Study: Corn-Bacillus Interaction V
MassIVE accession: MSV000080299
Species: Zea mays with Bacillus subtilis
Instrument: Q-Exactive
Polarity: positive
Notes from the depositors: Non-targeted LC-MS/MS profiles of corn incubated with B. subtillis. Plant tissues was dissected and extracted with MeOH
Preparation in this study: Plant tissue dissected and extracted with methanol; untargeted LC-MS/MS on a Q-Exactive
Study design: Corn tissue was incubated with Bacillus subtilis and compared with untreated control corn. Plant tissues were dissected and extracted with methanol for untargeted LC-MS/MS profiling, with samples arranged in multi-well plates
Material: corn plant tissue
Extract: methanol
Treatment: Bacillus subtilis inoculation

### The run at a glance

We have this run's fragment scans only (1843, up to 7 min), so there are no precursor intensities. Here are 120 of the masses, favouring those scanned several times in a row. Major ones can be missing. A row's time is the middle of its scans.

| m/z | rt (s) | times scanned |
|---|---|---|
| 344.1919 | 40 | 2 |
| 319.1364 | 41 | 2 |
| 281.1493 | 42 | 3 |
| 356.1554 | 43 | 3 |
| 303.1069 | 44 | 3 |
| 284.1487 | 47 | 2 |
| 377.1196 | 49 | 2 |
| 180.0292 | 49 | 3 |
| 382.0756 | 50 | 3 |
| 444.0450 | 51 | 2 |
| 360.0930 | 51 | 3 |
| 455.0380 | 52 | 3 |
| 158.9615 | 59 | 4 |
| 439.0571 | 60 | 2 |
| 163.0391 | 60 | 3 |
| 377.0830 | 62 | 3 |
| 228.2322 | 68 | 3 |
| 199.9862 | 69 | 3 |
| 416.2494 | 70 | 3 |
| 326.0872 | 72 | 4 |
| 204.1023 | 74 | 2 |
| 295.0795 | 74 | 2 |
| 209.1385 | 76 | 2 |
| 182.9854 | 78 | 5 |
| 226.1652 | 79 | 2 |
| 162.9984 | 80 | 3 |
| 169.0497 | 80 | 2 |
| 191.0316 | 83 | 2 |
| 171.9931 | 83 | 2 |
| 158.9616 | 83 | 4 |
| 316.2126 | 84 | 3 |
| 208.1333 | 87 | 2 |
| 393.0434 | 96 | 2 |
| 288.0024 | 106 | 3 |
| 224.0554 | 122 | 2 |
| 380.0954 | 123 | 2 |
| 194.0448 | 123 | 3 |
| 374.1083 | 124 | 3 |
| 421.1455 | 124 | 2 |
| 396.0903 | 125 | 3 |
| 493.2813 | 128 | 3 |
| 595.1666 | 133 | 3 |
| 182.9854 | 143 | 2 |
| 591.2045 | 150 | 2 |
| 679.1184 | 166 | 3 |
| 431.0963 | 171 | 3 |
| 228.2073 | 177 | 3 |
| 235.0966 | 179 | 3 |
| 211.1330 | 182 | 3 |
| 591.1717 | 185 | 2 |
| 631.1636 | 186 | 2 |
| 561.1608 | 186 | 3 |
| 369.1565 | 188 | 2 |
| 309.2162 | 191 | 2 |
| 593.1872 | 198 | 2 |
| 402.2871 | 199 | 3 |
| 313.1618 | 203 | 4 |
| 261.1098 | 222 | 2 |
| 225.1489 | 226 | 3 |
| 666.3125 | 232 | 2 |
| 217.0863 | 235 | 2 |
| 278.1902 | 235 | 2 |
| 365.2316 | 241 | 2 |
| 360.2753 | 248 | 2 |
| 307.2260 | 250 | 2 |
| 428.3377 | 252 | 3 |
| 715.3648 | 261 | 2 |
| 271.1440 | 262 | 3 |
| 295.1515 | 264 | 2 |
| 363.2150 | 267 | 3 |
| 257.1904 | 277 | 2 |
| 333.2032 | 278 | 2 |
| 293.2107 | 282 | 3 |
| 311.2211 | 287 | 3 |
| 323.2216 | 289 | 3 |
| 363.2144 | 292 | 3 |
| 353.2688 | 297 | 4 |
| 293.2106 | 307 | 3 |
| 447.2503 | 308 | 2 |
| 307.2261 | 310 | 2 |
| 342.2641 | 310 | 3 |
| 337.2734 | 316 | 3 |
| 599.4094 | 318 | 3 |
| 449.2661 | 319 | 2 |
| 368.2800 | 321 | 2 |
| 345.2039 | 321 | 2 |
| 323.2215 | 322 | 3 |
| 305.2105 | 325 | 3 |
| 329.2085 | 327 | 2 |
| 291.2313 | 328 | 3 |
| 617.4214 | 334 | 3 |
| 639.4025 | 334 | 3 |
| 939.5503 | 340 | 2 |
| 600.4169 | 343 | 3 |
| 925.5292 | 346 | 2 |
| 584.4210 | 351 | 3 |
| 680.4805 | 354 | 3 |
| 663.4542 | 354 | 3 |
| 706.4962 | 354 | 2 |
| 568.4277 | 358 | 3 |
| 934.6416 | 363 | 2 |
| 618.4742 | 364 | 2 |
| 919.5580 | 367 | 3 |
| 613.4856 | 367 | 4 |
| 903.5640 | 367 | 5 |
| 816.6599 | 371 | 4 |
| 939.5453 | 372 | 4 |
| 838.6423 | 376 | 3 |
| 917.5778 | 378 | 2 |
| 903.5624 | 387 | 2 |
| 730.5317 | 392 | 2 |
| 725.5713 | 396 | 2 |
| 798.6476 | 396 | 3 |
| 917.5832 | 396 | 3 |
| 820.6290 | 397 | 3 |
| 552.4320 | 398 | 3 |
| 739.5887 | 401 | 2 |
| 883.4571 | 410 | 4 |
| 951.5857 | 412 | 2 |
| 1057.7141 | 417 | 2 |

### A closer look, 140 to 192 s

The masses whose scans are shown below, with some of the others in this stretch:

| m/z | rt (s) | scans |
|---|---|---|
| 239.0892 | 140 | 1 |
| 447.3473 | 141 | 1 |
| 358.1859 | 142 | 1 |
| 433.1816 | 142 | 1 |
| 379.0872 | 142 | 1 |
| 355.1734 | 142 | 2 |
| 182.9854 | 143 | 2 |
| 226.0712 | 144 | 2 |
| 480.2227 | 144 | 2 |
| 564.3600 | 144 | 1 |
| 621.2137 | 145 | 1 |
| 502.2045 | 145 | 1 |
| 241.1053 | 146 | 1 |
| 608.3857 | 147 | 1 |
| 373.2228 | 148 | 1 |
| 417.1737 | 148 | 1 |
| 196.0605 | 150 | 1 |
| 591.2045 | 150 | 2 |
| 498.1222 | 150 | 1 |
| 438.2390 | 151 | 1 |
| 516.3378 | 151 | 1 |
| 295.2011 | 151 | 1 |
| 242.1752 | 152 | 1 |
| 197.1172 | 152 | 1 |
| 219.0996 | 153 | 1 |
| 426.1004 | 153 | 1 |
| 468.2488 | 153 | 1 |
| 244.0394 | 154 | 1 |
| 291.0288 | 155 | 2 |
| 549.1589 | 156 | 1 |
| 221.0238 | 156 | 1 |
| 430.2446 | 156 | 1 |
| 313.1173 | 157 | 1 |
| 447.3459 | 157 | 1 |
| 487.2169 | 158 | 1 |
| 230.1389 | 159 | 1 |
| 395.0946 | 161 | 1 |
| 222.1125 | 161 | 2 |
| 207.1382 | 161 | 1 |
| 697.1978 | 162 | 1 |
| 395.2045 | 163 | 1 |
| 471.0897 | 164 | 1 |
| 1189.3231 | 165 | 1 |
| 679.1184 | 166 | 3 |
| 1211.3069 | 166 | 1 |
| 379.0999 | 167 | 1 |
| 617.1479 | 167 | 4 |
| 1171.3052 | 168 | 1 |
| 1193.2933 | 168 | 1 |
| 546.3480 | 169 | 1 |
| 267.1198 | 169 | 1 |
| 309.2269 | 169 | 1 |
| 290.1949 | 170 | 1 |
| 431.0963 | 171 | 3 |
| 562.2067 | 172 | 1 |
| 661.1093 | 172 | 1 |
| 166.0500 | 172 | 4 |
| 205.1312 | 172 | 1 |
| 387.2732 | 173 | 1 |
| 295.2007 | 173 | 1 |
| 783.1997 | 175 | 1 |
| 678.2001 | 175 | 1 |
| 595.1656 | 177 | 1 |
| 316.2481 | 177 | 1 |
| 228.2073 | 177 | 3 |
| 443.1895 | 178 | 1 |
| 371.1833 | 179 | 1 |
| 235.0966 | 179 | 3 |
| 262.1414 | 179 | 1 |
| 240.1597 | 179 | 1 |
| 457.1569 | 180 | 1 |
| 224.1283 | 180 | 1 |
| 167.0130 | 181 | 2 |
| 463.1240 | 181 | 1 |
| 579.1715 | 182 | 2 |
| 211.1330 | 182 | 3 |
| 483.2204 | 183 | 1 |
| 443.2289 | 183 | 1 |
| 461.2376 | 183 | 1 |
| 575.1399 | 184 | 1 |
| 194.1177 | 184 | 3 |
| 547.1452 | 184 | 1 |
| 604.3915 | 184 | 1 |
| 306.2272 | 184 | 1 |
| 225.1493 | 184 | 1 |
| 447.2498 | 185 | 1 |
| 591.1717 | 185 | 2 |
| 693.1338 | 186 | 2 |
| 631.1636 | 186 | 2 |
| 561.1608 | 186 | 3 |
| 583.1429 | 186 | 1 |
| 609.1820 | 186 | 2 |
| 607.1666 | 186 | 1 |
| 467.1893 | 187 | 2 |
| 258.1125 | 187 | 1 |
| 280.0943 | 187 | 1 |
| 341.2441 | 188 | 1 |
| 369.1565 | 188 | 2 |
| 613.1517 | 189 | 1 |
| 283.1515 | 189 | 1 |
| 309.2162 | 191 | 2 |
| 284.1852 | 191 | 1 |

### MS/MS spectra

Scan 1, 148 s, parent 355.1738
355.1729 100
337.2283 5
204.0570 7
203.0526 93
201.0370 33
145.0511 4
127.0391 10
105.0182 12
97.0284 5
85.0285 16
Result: C16H28NaO7+; most likely C16H28O7 as [M+Na]+. No structure assigned. Confidence 0.71.
Assigned peaks:
- 355.1729 precursor
- 203.0526 C6H12NaO6+
- 201.0370 C6H10NaO6+
- 127.0391 C6H7O3+
- 105.0182 C3H5O4+
- 97.0284 C5H5O2+
- 85.0285 C4H5O2+

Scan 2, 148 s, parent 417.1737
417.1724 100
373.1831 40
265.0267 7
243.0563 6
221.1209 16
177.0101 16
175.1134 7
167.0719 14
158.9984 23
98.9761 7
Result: The ion is C17H30NaO10+. Another ion of the same compound would help confirm this.

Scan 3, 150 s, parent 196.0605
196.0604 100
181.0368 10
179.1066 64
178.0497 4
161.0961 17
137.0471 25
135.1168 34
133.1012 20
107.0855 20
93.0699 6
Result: C9H10NO4+; most likely C9H9NO4 as [M+H]+. No structure assigned. Some main peaks are unassigned, so the spectrum may be mixed.

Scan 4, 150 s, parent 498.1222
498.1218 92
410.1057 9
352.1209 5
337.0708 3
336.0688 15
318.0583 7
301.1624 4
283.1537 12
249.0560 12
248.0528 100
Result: Ion formula probably C19H25NNaO13+. Confidence 0.51.
Assigned peaks:
- 498.1218 precursor
- 410.1057 C16H21NNaO10+
- 336.0688 C13H15NNaO8+
- 318.0583 C13H13NNaO7+
- 283.1537 C15H23O5+
- 248.0528 C10H11NNaO5+

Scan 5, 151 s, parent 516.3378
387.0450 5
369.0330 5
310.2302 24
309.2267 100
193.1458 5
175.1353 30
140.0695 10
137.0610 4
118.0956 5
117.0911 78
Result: Ion formula probably C23H50NO11+. Another ion of the same compound would help confirm this. Confidence 0.79.
Assigned peaks:
- 309.2267 C15H33O6+
- 175.1353 C12H17N+•
- 117.0911 C6H13O2+

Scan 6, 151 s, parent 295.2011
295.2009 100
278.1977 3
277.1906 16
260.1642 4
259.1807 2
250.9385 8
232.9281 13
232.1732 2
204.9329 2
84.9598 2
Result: Losses from the precursor: H2O to 277.1906, H2O + NH3 to 260.1642, 2 H2O to 259.1807.

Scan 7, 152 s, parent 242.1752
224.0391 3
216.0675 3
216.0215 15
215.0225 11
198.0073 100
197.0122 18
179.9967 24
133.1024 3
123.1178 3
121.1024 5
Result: Ion formula probably C13H24NO3+. Some main peaks are unassigned, so the spectrum may be mixed.

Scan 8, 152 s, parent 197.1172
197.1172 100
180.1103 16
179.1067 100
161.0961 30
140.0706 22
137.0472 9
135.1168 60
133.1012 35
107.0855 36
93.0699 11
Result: [M+H]+ of C11H16O3. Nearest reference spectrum Loliolide, CC1(C)CC(O)CC2(C)OC(=O)C=C12; the fit is partial, so an isomer is as likely. Class: Organoheterocyclic compounds > Benzofurans.
Assigned peaks:
- 197.1172 precursor
- 179.1067 C11H15O2+
- 161.0961 C11H13O+
- 135.1168 C10H15+
- 133.1012 C10H13+
- 107.0855 C8H11+
- 93.0699 C7H9+

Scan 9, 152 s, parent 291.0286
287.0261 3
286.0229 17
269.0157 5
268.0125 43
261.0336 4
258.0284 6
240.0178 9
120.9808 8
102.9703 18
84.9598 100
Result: Reads as calcium adduct ion (CaC11H11N2O5+). Confidence 0.65.

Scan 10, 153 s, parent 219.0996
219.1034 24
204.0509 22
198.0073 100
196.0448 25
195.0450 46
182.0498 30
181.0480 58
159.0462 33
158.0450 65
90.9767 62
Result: Appears at about the same time as scan 8, and the two masses fit one molecule, C11H16O3, as [M+H]+ there and [M+Na]+ here. So this ion is probably C11H16NaO3+.

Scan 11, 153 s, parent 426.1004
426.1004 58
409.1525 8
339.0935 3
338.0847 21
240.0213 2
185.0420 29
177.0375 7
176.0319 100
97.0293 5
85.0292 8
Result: C16H21NNaO11+; most likely C16H21NO11 as [M+Na]+. No structure assigned. Confidence 0.82.
Assigned peaks:
- 426.1004 precursor
- 338.0847 C13H17NNaO8+
- 185.0420 C6H10NaO5+
- 176.0319 C7H7NNaO3+
- 97.0293 C5H5O2+
- 85.0292 C4H5O2+

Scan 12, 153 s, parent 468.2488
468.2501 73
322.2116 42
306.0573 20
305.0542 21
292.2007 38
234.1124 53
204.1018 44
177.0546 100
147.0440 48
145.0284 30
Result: [M+H]+ of C26H33N3O5; a weak lead is COc1cc(C=CC(=O)NCCCCN(CCCN)C(=O)C=Cc2ccc(O)cc2)ccc1O or something close to it. Confidence 0.52. Class: Cinnamic acids and derivatives.
Ranked candidates for C26H33N3O5 [M+H]+:
- 0.12 COc1cc(C=CC(=O)NCCCCN(CCCN)C(=O)C=Cc2ccc(O)cc2)ccc1O
- 0.11 COc1cc(C=CC(=O)NCCCCNCCCNC(=O)C=Cc2ccc(O)cc2)ccc1O
- 0.10 COc1cc(C=CC(=O)N(CCCCN)CCCNC(=O)C=Cc2ccc(O)cc2)ccc1O
- 0.05 COc1cc(C=CC(=O)NCCCNCCCCNC(=O)C=Cc2ccc(O)cc2)ccc1O
- 0.62 not listed
Assigned peaks:
- 468.2501 precursor
- 322.2116 C17H28N3O3+
- 234.1124 C13H16NO3+
- 204.1018 C12H14NO2+
- 177.0546 C10H9O3+
- 147.0440 C9H7O2+
- 145.0284 C9H5O2+

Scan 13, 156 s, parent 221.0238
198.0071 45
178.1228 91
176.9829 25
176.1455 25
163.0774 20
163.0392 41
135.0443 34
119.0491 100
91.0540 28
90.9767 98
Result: Unassigned.

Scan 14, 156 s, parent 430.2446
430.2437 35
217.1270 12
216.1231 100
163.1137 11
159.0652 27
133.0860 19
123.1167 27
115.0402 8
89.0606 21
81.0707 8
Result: Likely COC(=O)CCC(=O)OCCN1C(C)(C)CC(OC(=O)CCC(=O)OC)CC1(C)C (C21H35NO8, [M+H]+). Confidence 0.76.
Ranked candidates for C21H35NO8 [M+H]+:
- 0.76 COC(=O)CCC(=O)OCCN1C(C)(C)CC(OC(=O)CCC(=O)OC)CC1(C)C
- 0.24 not listed
Assigned peaks:
- 430.2437 precursor
- 216.1231 C10H18NO4+
- 159.0652 C7H11O4+ (*CCOC(=O)CCC(=O)OC)
- 133.0860 C6H13O3+
- 123.1167 C9H15+
- 89.0606 C4H9O2+ (*CCC(=O)OC)
- 81.0707 C6H9+

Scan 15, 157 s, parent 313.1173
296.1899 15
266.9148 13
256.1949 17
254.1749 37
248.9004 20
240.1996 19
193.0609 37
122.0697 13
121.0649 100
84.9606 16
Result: C17H17N2O4+; most likely C17H16N2O4 as [M+H]+. No structure assigned. Some main peaks are unassigned, so the spectrum may be mixed.

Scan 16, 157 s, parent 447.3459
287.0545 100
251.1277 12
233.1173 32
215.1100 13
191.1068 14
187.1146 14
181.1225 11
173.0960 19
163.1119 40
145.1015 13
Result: Fragments with one fitting formula: 163.1119 C11H15O+, 145.1015 C11H13+.

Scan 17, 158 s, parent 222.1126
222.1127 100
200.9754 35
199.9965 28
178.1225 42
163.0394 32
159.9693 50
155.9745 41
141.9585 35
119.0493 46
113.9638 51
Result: Ion formula probably C12H16NO3+.

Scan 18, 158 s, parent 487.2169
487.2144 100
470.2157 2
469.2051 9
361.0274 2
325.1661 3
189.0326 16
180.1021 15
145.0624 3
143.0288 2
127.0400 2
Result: C21H36NaO11+; most likely C21H36O11 as [M+Na]+. No structure assigned. A better scan would help confirm this. Confidence 0.77.
Assigned peaks:
- 487.2144 precursor
- 469.2051 C21H34NaO10+
- 145.0624 C8H10NaO+

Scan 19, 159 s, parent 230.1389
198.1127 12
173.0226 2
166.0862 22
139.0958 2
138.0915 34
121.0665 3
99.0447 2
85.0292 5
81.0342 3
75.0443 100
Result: C11H20NO4+; most likely C11H19NO4 as [M+H]+. No structure assigned. Confidence 0.74.
Assigned peaks:
- 198.1127 C10H16NO3+
- 166.0862 C9H12NO2+
- 138.0915 C8H12NO+
- 85.0292 C4H5O2+
- 75.0443 C3H7O2+

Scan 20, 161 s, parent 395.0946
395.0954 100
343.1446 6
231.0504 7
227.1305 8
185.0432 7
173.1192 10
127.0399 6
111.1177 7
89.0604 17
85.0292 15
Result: Ion formula probably C16H20NaO10+. Confidence 0.82.
Assigned peaks:
- 395.0954 precursor
- 231.0504 C9H11O7+
- 127.0399 C6H7O3+
- 111.1177 C8H15+
- 89.0604 C4H9O2+
- 85.0292 C4H5O2+

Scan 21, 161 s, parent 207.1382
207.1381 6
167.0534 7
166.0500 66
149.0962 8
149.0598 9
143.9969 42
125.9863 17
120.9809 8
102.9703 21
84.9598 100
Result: The ion is C13H19O2+. A better scan would help confirm this. Some main peaks are unassigned, so the spectrum may be mixed.

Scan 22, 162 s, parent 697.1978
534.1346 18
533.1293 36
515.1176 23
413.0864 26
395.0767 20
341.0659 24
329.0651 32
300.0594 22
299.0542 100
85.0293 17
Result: Ion formula probably C31H37O18+. Confidence 0.61.
Assigned peaks:
- 533.1293 C25H25O13+
- 515.1176 C25H23O12+
- 413.0864 C21H17O9+
- 395.0767 C21H15O8+
- 341.0659 C18H13O7+
- 329.0651 C17H13O7+
- 299.0542 C16H11O6+
- 85.0293 C4H5O2+

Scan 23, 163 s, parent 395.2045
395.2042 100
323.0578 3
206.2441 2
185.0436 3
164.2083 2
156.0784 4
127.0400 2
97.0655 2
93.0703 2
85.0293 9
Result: [M+Na]+ of C19H32O7; a weak lead is Megastigm-5-en-4-one 9-glucoside, CC1=C(CCC(C)OC2OC(CO)C(O)C(O)C2O)C(C)(C)CCC1=O or something close to it. Confidence 0.52. Class: Fatty Acyls. Another ion of the same compound would help confirm this.
Assigned peaks:
- 395.2042 precursor
- 185.0436 C8H9O5+
- 127.0400 C6H7O3+
- 97.0655 C6H9O+
- 93.0703 C7H9+
- 85.0293 C4H5O2+

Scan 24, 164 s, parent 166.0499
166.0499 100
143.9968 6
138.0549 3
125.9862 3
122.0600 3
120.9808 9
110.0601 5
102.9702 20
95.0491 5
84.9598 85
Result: Reads as calcium adduct ion (CaC2H12N3O3+). Confidence 0.59.

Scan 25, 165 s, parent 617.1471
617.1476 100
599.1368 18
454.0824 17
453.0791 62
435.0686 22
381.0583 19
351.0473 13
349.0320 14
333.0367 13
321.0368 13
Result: [M+Na]+ of C27H30O15; probably 2''-O-rhamnosylisoorietin, CC1OC(OC2C(c3c(O)cc4oc(-c5ccc(O)c(O)c5)cc(=O)c4c3O)OC(CO)C(O)C2O)C(O)C(O)C1O or a near isomer. Confidence 0.85.
Ranked candidates for C27H30O15 [M+Na]+:
- 0.33 2''-O-rhamnosylisoorietin, CC1OC(OC2C(c3c(O)cc4oc(-c5ccc(O)c(O)c5)cc(=O)c4c3O)OC(CO)C(O)C2O)C(O)C(O)C1O
- 0.04 Orientin 2''-O-rhamnoside, CC1OC(OC2C(c3c(O)cc(O)c4c(=O)cc(-c5ccc(O)c(O)c5)oc34)OC(CO)C(O)C2O)C(O)C(O)C1O
- 0.63 not listed
Assigned peaks:
- 617.1476 precursor
- 599.1368 C27H28NaO14+
- 453.0791 C21H18NaO10+
- 435.0686 C21H16NaO9+
- 381.0583 C18H14NaO8+
- 351.0473 C17H12NaO7+
- 349.0320 C17H10NaO7+
- 333.0367 C17H10NaO6+
- 321.0368 C16H10NaO6+

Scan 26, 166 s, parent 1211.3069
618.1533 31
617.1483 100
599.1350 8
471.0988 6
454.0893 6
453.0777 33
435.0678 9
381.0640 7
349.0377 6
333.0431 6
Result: Appears at about the same time as scan 25, and the two masses fit one molecule, C27H30O15, as [M+Na]+ there and [2M+Na]+ here. That would make the ion C54H60NaO30+.

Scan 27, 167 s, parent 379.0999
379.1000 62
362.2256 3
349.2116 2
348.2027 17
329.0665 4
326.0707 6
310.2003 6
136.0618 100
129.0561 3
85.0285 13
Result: Ion formula probably C16H20NaO9+. Another ion of the same compound would help confirm this. Some main peaks are unassigned, so the spectrum may be mixed.

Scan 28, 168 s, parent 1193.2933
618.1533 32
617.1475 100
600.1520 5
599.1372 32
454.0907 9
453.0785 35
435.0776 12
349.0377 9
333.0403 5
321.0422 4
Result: Ion formula probably C54H58NaO29+. Another ion of the same compound would help confirm this. Some main peaks are unassigned, so the spectrum may be mixed.

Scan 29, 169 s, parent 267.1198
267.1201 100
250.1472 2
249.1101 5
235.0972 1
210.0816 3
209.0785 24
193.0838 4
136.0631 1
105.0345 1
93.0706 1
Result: Ion formula probably C12H20NaO5+. Confidence 0.89.
Assigned peaks:
- 267.1201 precursor
- 249.1101 C12H18NaO4+
- 209.0785 C9H14NaO4+
- 193.0838 C9H14NaO3+
- 105.0345 C7H5O+

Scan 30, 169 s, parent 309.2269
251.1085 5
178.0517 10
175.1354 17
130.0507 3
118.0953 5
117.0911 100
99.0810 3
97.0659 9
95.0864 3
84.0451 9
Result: [M+H]+ of C15H32O6; a weak lead is PPG (5), CC(O)COC(C)COC(C)COC(C)COC(C)CO or something close to it. Confidence 0.51. Class: Organooxygen compounds.
Ranked candidates for C15H32O6 [M+H]+:
- 0.23 PPG (5), CC(O)COC(C)COC(C)COC(C)COC(C)CO
- 0.09 OCCCOCCCOCCCOCCCOCCCO
- 0.03 CC(O)COCC(C)OC(C)COCC(C)OC(C)CO
- 0.65 not listed
Assigned peaks:
- 117.0911 C6H13O2+

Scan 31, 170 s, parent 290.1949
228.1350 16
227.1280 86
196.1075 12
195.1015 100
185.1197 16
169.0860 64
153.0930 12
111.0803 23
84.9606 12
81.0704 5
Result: C14H28NO5+; most likely C14H24O5 as [M+NH4]+. No structure assigned. Confidence 0.97.
Assigned peaks:
- 227.1280 C12H19O4+
- 195.1015 C11H15O3+
- 185.1197 C13H15N+•
- 111.0803 C7H11O+
- 81.0704 C6H9+

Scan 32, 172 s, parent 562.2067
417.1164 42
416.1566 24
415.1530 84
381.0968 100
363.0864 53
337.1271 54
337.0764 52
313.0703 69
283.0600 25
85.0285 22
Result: Fragments with one fitting formula: 85.0285 C4H5O2+.

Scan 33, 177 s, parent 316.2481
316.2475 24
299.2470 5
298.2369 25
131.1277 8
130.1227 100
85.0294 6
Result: The ion is C17H34NO4+. Confidence 1.00.
Assigned peaks:
- 316.2475 precursor
- 298.2369 C17H32NO3+
- 130.1227 C7H16NO+
- 85.0294 C4H5O2+

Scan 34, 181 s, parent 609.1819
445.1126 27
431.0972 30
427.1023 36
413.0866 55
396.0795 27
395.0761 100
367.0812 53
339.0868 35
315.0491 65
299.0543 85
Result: The ion is C28H33O15+. Confidence 0.99. Class: Flavonoids.
Assigned peaks:
- 445.1126 C22H21O10+
- 431.0972 C21H19O10+
- 427.1023 C22H19O9+
- 413.0866 C21H17O9+
- 367.0812 C20H15O7+
- 339.0868 C19H15O6+
- 315.0491 C16H11O7+
- 299.0543 C16H11O6+

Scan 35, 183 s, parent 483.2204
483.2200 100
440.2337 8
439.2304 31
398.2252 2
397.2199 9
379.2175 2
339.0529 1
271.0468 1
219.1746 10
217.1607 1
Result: C22H36NaO10+; most likely C22H36O10 as [M+Na]+. No structure assigned. Confidence 0.84.
Assigned peaks:
- 483.2200 precursor
- 439.2304 C21H36NaO8+
- 397.2199 C19H34NaO7+
- 219.1746 C15H23O+

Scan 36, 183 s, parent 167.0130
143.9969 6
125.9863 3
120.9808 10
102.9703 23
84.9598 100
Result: Reads as inorganic or metal-containing ion. Confidence 0.80.

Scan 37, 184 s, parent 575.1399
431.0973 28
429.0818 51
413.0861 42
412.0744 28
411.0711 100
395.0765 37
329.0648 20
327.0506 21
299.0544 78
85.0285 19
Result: C27H27O14+; most likely C27H26O14 as [M+H]+. No structure assigned. Confidence 0.85. Class: Flavonoids.
Assigned peaks:
- 431.0973 C21H19O10+
- 429.0818 C21H17O10+
- 413.0861 C21H17O9+
- 411.0711 C21H15O9+
- 395.0765 C21H15O8+
- 329.0648 C17H13O7+
- 327.0506 C17H11O7+
- 299.0544 C16H11O6+
- 85.0285 C4H5O2+

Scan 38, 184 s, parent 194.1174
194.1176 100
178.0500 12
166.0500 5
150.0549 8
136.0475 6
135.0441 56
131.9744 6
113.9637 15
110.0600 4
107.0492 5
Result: C11H16NO2+; most likely C11H15NO2 as [M+H]+. No structure assigned. Confidence 0.72.
Assigned peaks:
- 194.1176 precursor
- 150.0549 C8H8NO2+
- 135.0441 C8H7O2+
- 110.0600 C6H8NO+
- 107.0492 C7H7O+

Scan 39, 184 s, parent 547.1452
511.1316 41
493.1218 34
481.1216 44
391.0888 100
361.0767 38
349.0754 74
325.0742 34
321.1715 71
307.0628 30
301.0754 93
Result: The ion is C26H27O13+.

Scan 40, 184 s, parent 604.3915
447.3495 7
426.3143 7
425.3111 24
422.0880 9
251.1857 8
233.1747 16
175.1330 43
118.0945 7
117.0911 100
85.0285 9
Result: C27H58NO13+; most likely C27H54O13 as [M+NH4]+. No structure assigned. Confidence 0.82.
Ranked candidates for C27H54O13 [M+NH4]+:
- 0.14 CC(O)COC(C)COC(C)COC(C)COC(C)COC(C)COC(C)COC1OC(CO)C(O)C(O)C1O (in silico)
- 0.04 CC(CO)OCC(C)OCC(C)OCC(C)OCC(C)OCC(C)OCC(C)OC1OC(CO)C(O)C(O)C1O (in silico)
- 0.82 not listed
Assigned peaks:
- 425.3111 C21H45O8+
- 251.1857 C12H27O5+
- 233.1747 C12H25O4+
- 175.1330 C9H19O3+
- 117.0911 C6H13O2+
- 85.0285 C4H5O2+

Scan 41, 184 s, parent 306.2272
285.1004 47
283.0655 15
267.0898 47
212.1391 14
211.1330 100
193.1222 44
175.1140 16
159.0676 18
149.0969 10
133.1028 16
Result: Unknown.

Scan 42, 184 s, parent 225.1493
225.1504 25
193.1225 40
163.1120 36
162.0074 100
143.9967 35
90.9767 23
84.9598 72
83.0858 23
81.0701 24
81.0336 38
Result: C13H21O3+; most likely C13H20O3 as [M+H]+. No structure assigned. Confidence 0.77.
Assigned peaks:
- 225.1504 precursor
- 193.1225 C12H17O2+
- 163.1120 C11H15O+
- 83.0858 C6H11+
- 81.0701 C6H9+
- 81.0336 C5H5O+

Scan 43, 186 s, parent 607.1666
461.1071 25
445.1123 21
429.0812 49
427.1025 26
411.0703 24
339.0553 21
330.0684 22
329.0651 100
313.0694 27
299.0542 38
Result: C28H31O15+; most likely C28H30O15 as [M+H]+. No structure assigned. Confidence 0.85.
Assigned peaks:
- 461.1071 C22H21O11+
- 445.1123 C22H21O10+
- 429.0812 C21H17O10+
- 427.1025 C22H19O9+
- 411.0703 C21H15O9+
- 339.0553 C11H15O12+
- 329.0651 C17H13O7+
- 313.0694 C17H13O6+
- 299.0542 C16H11O6+

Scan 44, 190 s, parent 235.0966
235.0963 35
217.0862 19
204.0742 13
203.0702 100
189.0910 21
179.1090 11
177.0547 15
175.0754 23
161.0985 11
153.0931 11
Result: C13H15O4+; most likely C13H14O4 as [M+H]+. No structure assigned. Confidence 0.90.
Assigned peaks:
- 235.0963 precursor
- 217.0862 C13H13O3+
- 203.0702 C12H11O3+
- 189.0910 C12H13O2+
- 177.0547 C10H9O3+
- 175.0754 C11H11O2+

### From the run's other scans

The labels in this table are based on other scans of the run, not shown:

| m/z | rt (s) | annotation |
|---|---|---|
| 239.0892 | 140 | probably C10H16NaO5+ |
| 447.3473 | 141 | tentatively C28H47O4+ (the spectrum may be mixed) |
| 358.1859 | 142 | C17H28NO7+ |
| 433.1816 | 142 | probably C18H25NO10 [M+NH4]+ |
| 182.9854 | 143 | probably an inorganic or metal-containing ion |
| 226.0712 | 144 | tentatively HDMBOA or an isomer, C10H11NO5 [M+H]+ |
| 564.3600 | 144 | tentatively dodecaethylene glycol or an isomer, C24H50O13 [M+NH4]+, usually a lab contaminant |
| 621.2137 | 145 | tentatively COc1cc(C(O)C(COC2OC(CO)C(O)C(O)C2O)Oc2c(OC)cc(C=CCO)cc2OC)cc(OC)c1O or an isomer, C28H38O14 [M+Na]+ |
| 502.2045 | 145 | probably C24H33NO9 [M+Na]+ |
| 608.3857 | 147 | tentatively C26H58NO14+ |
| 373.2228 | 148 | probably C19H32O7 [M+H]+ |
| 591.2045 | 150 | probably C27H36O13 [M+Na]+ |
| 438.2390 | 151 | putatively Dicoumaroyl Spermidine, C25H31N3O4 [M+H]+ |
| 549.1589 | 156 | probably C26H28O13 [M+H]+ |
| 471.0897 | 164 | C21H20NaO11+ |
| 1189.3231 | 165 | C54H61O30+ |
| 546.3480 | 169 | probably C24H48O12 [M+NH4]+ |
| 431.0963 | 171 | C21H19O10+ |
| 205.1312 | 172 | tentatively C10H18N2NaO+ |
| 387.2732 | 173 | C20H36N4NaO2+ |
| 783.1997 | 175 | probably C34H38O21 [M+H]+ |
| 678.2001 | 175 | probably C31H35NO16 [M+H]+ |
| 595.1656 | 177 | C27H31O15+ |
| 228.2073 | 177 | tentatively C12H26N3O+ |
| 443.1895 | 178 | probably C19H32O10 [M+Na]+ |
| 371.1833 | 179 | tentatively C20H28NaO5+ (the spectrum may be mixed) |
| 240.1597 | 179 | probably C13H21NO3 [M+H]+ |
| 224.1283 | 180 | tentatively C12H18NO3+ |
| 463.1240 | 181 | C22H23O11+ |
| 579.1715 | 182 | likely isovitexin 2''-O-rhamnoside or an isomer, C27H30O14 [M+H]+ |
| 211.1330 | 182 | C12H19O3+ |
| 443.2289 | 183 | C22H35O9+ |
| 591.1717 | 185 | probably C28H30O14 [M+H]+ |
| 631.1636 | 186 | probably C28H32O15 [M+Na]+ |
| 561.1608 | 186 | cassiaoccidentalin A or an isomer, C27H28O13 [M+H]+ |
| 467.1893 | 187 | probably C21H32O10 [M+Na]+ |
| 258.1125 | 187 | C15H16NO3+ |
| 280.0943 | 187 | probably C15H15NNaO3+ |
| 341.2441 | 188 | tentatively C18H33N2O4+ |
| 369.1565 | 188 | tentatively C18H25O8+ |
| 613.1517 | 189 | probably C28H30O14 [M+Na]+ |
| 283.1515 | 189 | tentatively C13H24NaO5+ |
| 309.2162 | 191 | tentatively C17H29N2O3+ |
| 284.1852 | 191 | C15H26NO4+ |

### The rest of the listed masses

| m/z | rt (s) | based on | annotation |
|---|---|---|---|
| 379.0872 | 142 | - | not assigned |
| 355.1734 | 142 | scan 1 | probably C16H28O7 [M+Na]+ |
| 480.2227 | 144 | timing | probably [M+H]+ of the molecule that gives 502.2045 (C24H33NO9) |
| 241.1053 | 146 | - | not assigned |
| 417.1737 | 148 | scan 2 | probably C17H30NaO10+ |
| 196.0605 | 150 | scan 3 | probably C9H9NO4 [M+H]+ (the spectrum may be mixed) |
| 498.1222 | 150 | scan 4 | tentatively C19H25NNaO13+ |
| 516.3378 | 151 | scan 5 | tentatively C23H50NO11+ |
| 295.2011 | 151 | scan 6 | not assigned |
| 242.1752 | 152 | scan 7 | tentatively C13H24NO3+ (the spectrum may be mixed) |
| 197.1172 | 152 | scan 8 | tentatively Loliolide or an isomer, C11H16O3 [M+H]+ |
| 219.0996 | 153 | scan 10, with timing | probably [M+Na]+ of the molecule that gives 197.1172 (tentatively Loliolide or an isomer) |
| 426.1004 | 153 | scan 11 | probably C16H21NO11 [M+Na]+ |
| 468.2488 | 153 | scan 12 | tentatively COc1cc(C=CC(=O)NCCCCN(CCCN)C(=O)C=Cc2ccc(O)cc2)ccc1O or an isomer, C26H33N3O5 [M+H]+ |
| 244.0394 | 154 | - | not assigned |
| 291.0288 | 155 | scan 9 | probably a calcium adduct ion |
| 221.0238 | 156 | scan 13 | not assigned |
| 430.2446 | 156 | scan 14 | likely COC(=O)CCC(=O)OCCN1C(C)(C)CC(OC(=O)CCC(=O)OC)CC1(C)C, C21H35NO8 [M+H]+, usually a lab contaminant |
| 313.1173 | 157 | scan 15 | probably C17H16N2O4 [M+H]+ (the spectrum may be mixed) |
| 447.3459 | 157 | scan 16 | not assigned |
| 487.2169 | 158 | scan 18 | probably C21H36O11 [M+Na]+ |
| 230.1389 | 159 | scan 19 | probably C11H19NO4 [M+H]+ |
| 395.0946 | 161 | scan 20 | tentatively C16H20NaO10+ |
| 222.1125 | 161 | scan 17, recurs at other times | tentatively C12H16NO3+ (perhaps background, or a peak's tail) |
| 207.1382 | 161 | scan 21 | probably C13H19O2+ (the spectrum may be mixed) |
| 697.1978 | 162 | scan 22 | tentatively C31H37O18+ |
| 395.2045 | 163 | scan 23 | tentatively Megastigm-5-en-4-one 9-glucoside or an isomer, C19H32O7 [M+Na]+ |
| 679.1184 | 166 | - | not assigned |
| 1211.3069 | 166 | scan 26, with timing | probably [2M+Na]+ of the molecule that gives 617.1479 (likely 2''-O-rhamnosylisoorietin or an isomer) |
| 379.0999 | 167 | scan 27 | tentatively C16H20NaO9+ (the spectrum may be mixed) |
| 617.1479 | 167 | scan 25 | likely 2''-O-rhamnosylisoorietin or an isomer, C27H30O15 [M+Na]+ |
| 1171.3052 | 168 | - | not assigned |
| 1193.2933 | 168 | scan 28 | tentatively C54H58NaO29+ (the spectrum may be mixed) |
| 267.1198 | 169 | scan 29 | tentatively C12H20NaO5+ |
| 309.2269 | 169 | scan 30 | tentatively PPG (5) or an isomer, C15H32O6 [M+H]+, usually a lab contaminant |
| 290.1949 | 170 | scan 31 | probably C14H24O5 [M+NH4]+ |
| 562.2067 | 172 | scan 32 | not assigned |
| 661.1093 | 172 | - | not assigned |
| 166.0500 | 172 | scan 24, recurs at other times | probably a calcium adduct ion (perhaps background, or a peak's tail) |
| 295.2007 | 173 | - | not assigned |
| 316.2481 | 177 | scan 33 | C17H34NO4+ |
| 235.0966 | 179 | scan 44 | probably C13H14O4 [M+H]+ |
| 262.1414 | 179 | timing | probably [M+Na]+ of the molecule that gives 240.1597 (C13H21NO3) |
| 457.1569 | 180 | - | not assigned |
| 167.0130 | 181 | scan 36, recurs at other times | probably an inorganic or metal-containing ion (perhaps background, or a peak's tail) |
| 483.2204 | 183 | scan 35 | probably C22H36O10 [M+Na]+ |
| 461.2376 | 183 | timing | probably [M+H]+ of the molecule that gives 483.2204 (C22H36O10) |
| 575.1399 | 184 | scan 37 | probably C27H26O14 [M+H]+ |
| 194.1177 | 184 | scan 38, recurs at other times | probably C11H15NO2 [M+H]+ (perhaps background, or a peak's tail) |
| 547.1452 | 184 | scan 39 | probably C26H27O13+ |
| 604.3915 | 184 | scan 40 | probably C27H54O13 [M+NH4]+ |
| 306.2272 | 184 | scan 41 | not assigned |
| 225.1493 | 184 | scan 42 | probably C13H20O3 [M+H]+ |
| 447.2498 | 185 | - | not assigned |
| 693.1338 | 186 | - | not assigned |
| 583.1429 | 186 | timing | probably [M+Na]+ of the molecule that gives 561.1608 (cassiaoccidentalin A or an isomer) |
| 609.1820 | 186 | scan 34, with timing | probably [M+H]+ of the molecule that gives 631.1636 (C28H32O15) |
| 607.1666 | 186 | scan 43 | probably C28H30O15 [M+H]+ |

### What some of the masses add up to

- At 145 s, 2 masses probably come from one molecule, C24H33NO9: 502.2045 [M+Na]+ and 480.2227 [M+H]+.
- At 152 s, 2 masses probably come from one molecule, tentatively Loliolide or an isomer (C11H16O3): 197.1172 [M+H]+ and 219.0996 [M+Na]+.
- At 167 s, 2 masses probably come from one molecule, likely 2''-O-rhamnosylisoorietin or an isomer (C27H30O15): 617.1479 [M+Na]+ and 1211.3069 [2M+Na]+.
- At 179 s, 2 masses probably come from one molecule, C13H21NO3: 240.1597 [M+H]+ and 262.1414 [M+Na]+.
- At 183 s, 2 masses probably come from one molecule, C22H36O10: 483.2204 [M+Na]+ and 461.2376 [M+H]+.
- At 186 s, 2 masses probably come from one molecule, C28H32O15: 631.1636 [M+Na]+ and 609.1820 [M+H]+.
- At 186 s, 2 masses probably come from one molecule, cassiaoccidentalin A or an isomer (C27H28O13): 561.1608 [M+H]+ and 583.1429 [M+Na]+.